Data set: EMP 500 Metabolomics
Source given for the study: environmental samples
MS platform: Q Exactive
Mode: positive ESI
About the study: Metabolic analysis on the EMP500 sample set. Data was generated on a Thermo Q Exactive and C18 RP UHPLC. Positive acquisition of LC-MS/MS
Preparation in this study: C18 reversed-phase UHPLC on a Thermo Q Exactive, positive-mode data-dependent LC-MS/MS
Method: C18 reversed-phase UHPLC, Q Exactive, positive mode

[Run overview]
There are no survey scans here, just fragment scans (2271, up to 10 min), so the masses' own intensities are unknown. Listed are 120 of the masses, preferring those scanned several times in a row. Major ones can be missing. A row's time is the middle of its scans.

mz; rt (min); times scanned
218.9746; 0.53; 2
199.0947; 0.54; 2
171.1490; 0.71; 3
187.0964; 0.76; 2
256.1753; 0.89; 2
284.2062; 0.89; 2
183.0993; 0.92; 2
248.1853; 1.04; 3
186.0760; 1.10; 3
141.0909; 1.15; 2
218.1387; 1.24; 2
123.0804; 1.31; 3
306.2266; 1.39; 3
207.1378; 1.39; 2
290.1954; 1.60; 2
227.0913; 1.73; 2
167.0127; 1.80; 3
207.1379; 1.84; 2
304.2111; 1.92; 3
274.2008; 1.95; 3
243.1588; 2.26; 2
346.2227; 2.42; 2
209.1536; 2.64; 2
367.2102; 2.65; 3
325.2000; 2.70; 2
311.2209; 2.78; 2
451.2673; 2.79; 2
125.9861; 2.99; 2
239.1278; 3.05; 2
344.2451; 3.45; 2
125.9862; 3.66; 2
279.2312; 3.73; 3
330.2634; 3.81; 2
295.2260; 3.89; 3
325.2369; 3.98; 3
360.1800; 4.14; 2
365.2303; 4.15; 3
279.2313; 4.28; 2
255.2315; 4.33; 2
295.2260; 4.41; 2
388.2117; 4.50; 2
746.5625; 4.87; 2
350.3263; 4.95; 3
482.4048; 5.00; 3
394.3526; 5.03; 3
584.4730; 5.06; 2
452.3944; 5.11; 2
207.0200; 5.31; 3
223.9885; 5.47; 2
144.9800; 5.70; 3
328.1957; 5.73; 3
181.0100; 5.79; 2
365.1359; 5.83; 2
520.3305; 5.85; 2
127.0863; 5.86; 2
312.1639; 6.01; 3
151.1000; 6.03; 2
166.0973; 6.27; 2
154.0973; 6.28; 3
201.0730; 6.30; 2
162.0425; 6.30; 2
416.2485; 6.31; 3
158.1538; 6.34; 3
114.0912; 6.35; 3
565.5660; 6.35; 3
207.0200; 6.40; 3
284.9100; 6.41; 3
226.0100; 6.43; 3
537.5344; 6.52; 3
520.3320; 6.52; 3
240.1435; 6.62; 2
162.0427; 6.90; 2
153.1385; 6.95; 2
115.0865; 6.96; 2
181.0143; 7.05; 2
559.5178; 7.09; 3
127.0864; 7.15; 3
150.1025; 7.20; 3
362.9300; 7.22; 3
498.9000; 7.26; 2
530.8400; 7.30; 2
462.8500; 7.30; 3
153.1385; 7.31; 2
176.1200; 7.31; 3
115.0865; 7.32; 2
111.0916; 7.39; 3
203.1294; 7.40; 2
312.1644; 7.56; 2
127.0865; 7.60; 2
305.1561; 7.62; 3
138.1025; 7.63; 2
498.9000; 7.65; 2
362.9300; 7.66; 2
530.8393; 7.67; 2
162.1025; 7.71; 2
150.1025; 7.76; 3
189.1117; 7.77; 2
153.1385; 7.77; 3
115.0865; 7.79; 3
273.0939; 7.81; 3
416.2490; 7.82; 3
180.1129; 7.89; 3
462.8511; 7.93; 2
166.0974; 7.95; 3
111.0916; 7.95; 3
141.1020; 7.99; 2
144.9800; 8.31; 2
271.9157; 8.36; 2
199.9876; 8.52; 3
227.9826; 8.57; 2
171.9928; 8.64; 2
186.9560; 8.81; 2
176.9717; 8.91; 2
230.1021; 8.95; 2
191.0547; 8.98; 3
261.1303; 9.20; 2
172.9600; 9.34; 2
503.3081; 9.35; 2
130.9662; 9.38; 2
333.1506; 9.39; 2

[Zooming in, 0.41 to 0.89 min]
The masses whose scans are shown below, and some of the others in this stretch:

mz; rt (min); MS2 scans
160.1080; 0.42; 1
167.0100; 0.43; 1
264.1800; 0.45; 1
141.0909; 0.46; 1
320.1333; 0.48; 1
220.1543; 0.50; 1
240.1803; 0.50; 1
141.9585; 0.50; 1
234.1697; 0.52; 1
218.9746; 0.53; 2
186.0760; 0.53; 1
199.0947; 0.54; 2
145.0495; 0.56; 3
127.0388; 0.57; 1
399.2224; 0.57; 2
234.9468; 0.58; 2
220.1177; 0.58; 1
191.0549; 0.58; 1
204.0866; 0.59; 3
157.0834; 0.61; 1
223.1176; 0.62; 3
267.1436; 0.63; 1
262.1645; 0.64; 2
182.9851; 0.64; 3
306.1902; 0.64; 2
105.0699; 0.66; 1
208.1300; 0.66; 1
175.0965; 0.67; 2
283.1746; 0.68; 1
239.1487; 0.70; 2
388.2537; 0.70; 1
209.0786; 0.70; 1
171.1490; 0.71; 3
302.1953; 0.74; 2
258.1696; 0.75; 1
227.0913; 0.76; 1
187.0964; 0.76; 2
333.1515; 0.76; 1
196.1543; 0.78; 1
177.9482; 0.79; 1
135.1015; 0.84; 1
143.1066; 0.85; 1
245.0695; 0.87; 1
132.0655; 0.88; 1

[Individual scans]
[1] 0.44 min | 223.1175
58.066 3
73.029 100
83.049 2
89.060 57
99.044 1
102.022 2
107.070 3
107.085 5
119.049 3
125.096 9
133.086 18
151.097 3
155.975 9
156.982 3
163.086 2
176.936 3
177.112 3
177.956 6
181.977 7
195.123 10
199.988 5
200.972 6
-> Tentatively 2-[2-[2-(2-hydroxyethoxy)ethoxy]ethoxy]ethyl formate, O=COCCOCCOCCOCCO (C9H18O6, [M+H]+). Confidence 0.66.
Structure candidates for C9H18O6 [M+H]+, most likely first:
  2-[2-[2-(2-hydroxyethoxy)ethoxy]ethoxy]ethyl formate, O=COCCOCCOCCOCCO: 0.66
  not listed: 0.34

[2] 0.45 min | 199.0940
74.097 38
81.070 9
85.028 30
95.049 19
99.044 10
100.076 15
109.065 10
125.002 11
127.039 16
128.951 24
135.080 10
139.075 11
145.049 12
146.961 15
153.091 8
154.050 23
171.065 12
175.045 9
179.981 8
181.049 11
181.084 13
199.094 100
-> Neutral losses: H2O to 181.084.

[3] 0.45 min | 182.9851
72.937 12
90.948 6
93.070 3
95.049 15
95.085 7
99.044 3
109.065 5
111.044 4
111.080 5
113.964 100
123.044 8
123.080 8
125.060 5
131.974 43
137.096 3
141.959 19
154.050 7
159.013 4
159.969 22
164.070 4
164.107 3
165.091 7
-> Likely iron adduct ion: FeC5H7N2O2+. A better scan would help confirm this. Confidence 0.92.

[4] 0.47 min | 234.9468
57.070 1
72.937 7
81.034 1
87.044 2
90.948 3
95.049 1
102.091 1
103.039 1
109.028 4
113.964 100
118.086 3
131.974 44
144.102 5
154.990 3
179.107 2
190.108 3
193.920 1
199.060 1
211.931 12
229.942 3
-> Reads as inorganic or metal-containing ion. Confidence 0.80.

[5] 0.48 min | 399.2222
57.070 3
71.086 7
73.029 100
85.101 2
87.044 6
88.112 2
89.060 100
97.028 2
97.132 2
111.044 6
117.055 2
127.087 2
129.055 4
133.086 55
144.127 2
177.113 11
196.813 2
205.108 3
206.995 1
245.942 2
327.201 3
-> Likely formula C17H34O10 ([M+H]+, ion C17H35O10+). Confidence 0.93.
Structure candidates for C17H34O10 [M+H]+, most likely first:
  O=COCCOCCOCCOCCOCCOCCOCCOCCO (in silico): 0.17
  O=C(O)CCOCCOCCOCCOCCOCCOCCOCCO: 0.15
  not listed: 0.68

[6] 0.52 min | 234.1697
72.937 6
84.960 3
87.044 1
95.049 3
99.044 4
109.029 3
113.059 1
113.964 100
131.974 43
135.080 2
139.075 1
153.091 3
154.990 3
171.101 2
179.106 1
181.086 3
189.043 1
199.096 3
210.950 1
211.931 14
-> Composition C11H24NO4+; not identified further. A better scan would help confirm this. Some main peaks are unassigned, so the spectrum may be mixed.

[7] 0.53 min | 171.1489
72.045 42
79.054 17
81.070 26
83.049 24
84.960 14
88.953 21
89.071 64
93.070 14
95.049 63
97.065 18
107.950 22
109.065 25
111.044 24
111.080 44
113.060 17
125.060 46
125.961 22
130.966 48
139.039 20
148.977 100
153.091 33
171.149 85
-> Ion formula probably C9H19N2O+. A better scan would help confirm this. Some main peaks are unassigned, so the spectrum may be mixed.

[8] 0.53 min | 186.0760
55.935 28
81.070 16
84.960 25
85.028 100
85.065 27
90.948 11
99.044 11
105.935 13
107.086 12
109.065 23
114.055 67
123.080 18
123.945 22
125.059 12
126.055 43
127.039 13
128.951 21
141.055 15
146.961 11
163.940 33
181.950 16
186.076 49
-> Ion formula probably C8H12NO4+. Confidence 0.65.

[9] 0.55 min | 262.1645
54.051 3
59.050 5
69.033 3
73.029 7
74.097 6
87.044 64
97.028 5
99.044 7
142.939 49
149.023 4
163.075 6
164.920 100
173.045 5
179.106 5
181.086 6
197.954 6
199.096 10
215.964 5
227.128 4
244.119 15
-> Ion formula probably C12H24NO5+.

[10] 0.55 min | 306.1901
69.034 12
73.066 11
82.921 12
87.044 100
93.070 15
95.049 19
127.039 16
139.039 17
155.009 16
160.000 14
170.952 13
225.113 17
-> Ion formula probably C14H28NO6+. A better scan would help confirm this. Confidence 0.83.

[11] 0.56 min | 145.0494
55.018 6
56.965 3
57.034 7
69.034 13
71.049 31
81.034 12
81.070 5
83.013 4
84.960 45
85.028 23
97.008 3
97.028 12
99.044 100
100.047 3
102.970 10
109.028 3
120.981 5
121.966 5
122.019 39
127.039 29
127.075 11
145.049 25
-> Ion formula probably C6H9O4+. Confidence 0.88.

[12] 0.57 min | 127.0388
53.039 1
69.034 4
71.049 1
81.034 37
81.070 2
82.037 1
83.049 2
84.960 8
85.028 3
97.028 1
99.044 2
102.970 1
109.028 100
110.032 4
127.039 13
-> Composition C6H7O3+; not identified further. Confidence 1.00.

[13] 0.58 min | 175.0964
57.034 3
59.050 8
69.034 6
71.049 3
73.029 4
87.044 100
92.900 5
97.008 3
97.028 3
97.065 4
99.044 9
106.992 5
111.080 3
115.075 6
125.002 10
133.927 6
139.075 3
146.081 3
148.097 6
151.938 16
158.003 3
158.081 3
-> Likely formula C8H14O4 ([M+H]+, ion C8H15O4+). Confidence 0.73.
Structure candidates for C8H14O4 [M+H]+, most likely first:
  Fructone, CCOC(=O)CC1(C)OCCO1: 0.35
  propyl 1,4-dioxane-2-carboxylate, CCCOC(=O)C1COCCO1: 0.13
  propan-2-yl 1,4-dioxane-2-carboxylate, CC(C)OC(=O)C1COCCO1: 0.04
  not listed: 0.48

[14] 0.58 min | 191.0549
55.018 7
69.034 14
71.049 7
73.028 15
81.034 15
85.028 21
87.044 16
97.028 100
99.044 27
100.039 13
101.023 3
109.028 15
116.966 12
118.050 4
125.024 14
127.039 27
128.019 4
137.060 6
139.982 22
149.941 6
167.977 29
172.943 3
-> Composition C7H11O6+; not identified further. Confidence 0.99.

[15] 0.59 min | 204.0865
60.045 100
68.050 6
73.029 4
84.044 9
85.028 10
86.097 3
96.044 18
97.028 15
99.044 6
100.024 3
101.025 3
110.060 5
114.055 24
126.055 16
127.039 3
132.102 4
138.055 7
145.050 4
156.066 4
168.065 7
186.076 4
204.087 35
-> Composition C8H14NO5+; not identified further. Confidence 1.00. Class: Organooxygen compounds.

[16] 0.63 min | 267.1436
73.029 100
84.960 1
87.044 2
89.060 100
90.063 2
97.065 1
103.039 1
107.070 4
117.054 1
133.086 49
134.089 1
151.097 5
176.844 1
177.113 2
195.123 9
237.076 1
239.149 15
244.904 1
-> Likely formula C11H22O7 ([M+H]+, ion C11H23O7+). Confidence 0.99. Class: Carboxylic acids and derivatives.
Structure candidates for C11H22O7 [M+H]+, most likely first:
  O=COCCOCCOCCOCCOCCO (in silico): 0.22
  not listed: 0.78

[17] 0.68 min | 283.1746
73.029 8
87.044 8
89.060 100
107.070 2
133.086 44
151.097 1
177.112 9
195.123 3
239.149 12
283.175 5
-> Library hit: Hexaethylene glycol; C12H26O7; [M+H]+; OCCOCCOCCOCCOCCOCCO. Class: Organic oxygen compounds / Organooxygen compounds.

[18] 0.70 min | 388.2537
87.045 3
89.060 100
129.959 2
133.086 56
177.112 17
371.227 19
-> [M+NH4]+ of C16H34O9: Octaethylene glycol, OCCOCCOCCOCCOCCOCCOCCOCCO. Confidence 0.91. Class: Organooxygen compounds.
Structure candidates for C16H34O9 [M+NH4]+, most likely first:
  Octaethylene glycol, OCCOCCOCCOCCOCCOCCOCCOCCO: 0.91
  not listed: 0.09

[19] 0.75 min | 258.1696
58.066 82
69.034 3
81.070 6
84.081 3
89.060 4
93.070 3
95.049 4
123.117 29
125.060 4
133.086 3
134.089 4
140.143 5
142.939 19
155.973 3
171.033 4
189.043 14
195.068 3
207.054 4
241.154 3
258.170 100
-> Composition C13H24NO4+; not identified further. Confidence 1.00.
Structure candidates for C13H23NO4 [M+H]+, most likely first:
  4-oxo-4-(2,2,6,6-tetramethylpiperidin-4-yl)oxybutanoic acid, CC1(C)CC(OC(=O)CCC(=O)O)CC(C)(C)N1: 0.24
  COC(=O)CC(=O)OC1CC(C)(C)NC(C)(C)C1: 0.04
  not listed: 0.72

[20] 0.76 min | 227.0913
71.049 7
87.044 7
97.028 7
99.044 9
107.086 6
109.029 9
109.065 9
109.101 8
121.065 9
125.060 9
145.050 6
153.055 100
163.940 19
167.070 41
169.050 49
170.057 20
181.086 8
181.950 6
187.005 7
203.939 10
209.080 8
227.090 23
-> Likely formula C11H14O5 ([M+H]+, ion C11H15O5+). Confidence 0.92.
Structure candidates for C11H14O5 [M+H]+, most likely first:
  2,6-dimethoxy-1-acetonylquinol, COC1=CC(=O)C=C(OC)C1(O)CC(C)=O: 0.44
  (2'-oxodelitpyrone A, CCC(=O)C(O)c1c(OC)cc(=O)oc1C: 0.11
  Cc1cc2c(c(=O)o1)C(O)C(O)C(C)(C)O2: 0.05
  not listed: 0.40

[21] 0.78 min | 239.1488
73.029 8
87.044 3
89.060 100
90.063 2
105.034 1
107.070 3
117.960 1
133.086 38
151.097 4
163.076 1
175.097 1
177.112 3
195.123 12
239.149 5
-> Composition C10H23O6+; not identified further. Confidence 1.00. Class: Organooxygen compounds. Possibly formed in the source.

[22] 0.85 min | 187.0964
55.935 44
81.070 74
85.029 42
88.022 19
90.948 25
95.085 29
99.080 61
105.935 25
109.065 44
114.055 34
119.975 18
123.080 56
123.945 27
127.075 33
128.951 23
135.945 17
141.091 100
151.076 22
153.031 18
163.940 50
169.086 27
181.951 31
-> Likely formula C9H14O4 ([M+H]+, ion C9H15O4+). Confidence 0.94.

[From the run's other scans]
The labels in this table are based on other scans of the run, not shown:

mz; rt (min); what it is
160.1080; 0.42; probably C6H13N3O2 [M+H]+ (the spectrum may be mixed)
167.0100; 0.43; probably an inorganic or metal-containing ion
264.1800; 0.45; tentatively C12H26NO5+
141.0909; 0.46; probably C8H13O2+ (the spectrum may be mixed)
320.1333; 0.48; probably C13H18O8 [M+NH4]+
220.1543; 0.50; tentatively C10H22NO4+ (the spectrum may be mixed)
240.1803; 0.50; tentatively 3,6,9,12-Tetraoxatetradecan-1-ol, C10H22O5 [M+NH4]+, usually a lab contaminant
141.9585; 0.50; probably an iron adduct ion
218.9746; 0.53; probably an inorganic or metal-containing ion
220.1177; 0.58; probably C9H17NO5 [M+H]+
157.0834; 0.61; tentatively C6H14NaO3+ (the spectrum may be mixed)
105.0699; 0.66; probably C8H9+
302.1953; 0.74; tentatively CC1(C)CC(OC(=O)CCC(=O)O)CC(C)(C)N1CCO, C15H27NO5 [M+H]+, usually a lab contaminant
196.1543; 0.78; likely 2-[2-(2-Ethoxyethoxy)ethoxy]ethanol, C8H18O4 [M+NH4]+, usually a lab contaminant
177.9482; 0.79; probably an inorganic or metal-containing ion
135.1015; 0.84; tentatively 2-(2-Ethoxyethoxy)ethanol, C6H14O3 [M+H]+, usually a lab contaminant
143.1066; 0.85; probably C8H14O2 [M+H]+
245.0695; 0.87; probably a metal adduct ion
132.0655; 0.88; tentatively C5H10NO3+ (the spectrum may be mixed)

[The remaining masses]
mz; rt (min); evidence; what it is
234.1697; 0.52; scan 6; probably C11H24NO4+ (the spectrum may be mixed)
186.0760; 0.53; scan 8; tentatively C8H12NO4+
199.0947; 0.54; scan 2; not assigned
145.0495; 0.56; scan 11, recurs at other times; tentatively C6H9O4+ (perhaps background, or a peak's tail)
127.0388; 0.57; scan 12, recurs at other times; C6H7O3+ (perhaps background, or a peak's tail)
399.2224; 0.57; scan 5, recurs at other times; probably C17H34O10 [M+H]+ (perhaps background, or a peak's tail)
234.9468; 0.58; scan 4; probably an inorganic or metal-containing ion
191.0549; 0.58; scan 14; C7H11O6+
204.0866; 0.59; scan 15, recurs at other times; C8H14NO5+ (perhaps background, or a peak's tail)
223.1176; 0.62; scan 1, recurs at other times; tentatively 2-[2-[2-(2-hydroxyethoxy)ethoxy]ethoxy]ethyl formate, C9H18O6 [M+H]+, usually a lab contaminant (perhaps background, or a peak's tail)
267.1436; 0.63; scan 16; probably C11H22O7 [M+H]+
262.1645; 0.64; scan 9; tentatively C12H24NO5+
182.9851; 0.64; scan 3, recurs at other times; probably an iron adduct ion (perhaps background, or a peak's tail)
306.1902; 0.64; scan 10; tentatively C14H28NO6+
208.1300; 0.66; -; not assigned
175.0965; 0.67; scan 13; probably C8H14O4 [M+H]+
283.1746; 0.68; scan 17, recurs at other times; putatively Hexaethylene glycol, C12H26O7 [M+H]+, usually a lab contaminant (perhaps background, or a peak's tail)
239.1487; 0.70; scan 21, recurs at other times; C10H23O6+ (perhaps background, or a peak's tail)
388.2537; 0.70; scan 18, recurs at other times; Octaethylene glycol, C16H34O9 [M+NH4]+, usually a lab contaminant (perhaps background, or a peak's tail)
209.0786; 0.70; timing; probably [M+Na]+ of the molecule that gives 187.0964 (C9H14O4)
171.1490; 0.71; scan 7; tentatively C9H19N2O+ (the spectrum may be mixed)
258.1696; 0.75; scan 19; C13H24NO4+
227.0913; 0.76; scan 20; probably C11H14O5 [M+H]+
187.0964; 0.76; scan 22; probably C9H14O4 [M+H]+
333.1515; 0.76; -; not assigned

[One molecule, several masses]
- At 0.76 min, 2 masses probably come from one molecule, C9H14O4: 187.0964 [M+H]+ and 209.0786 [M+Na]+.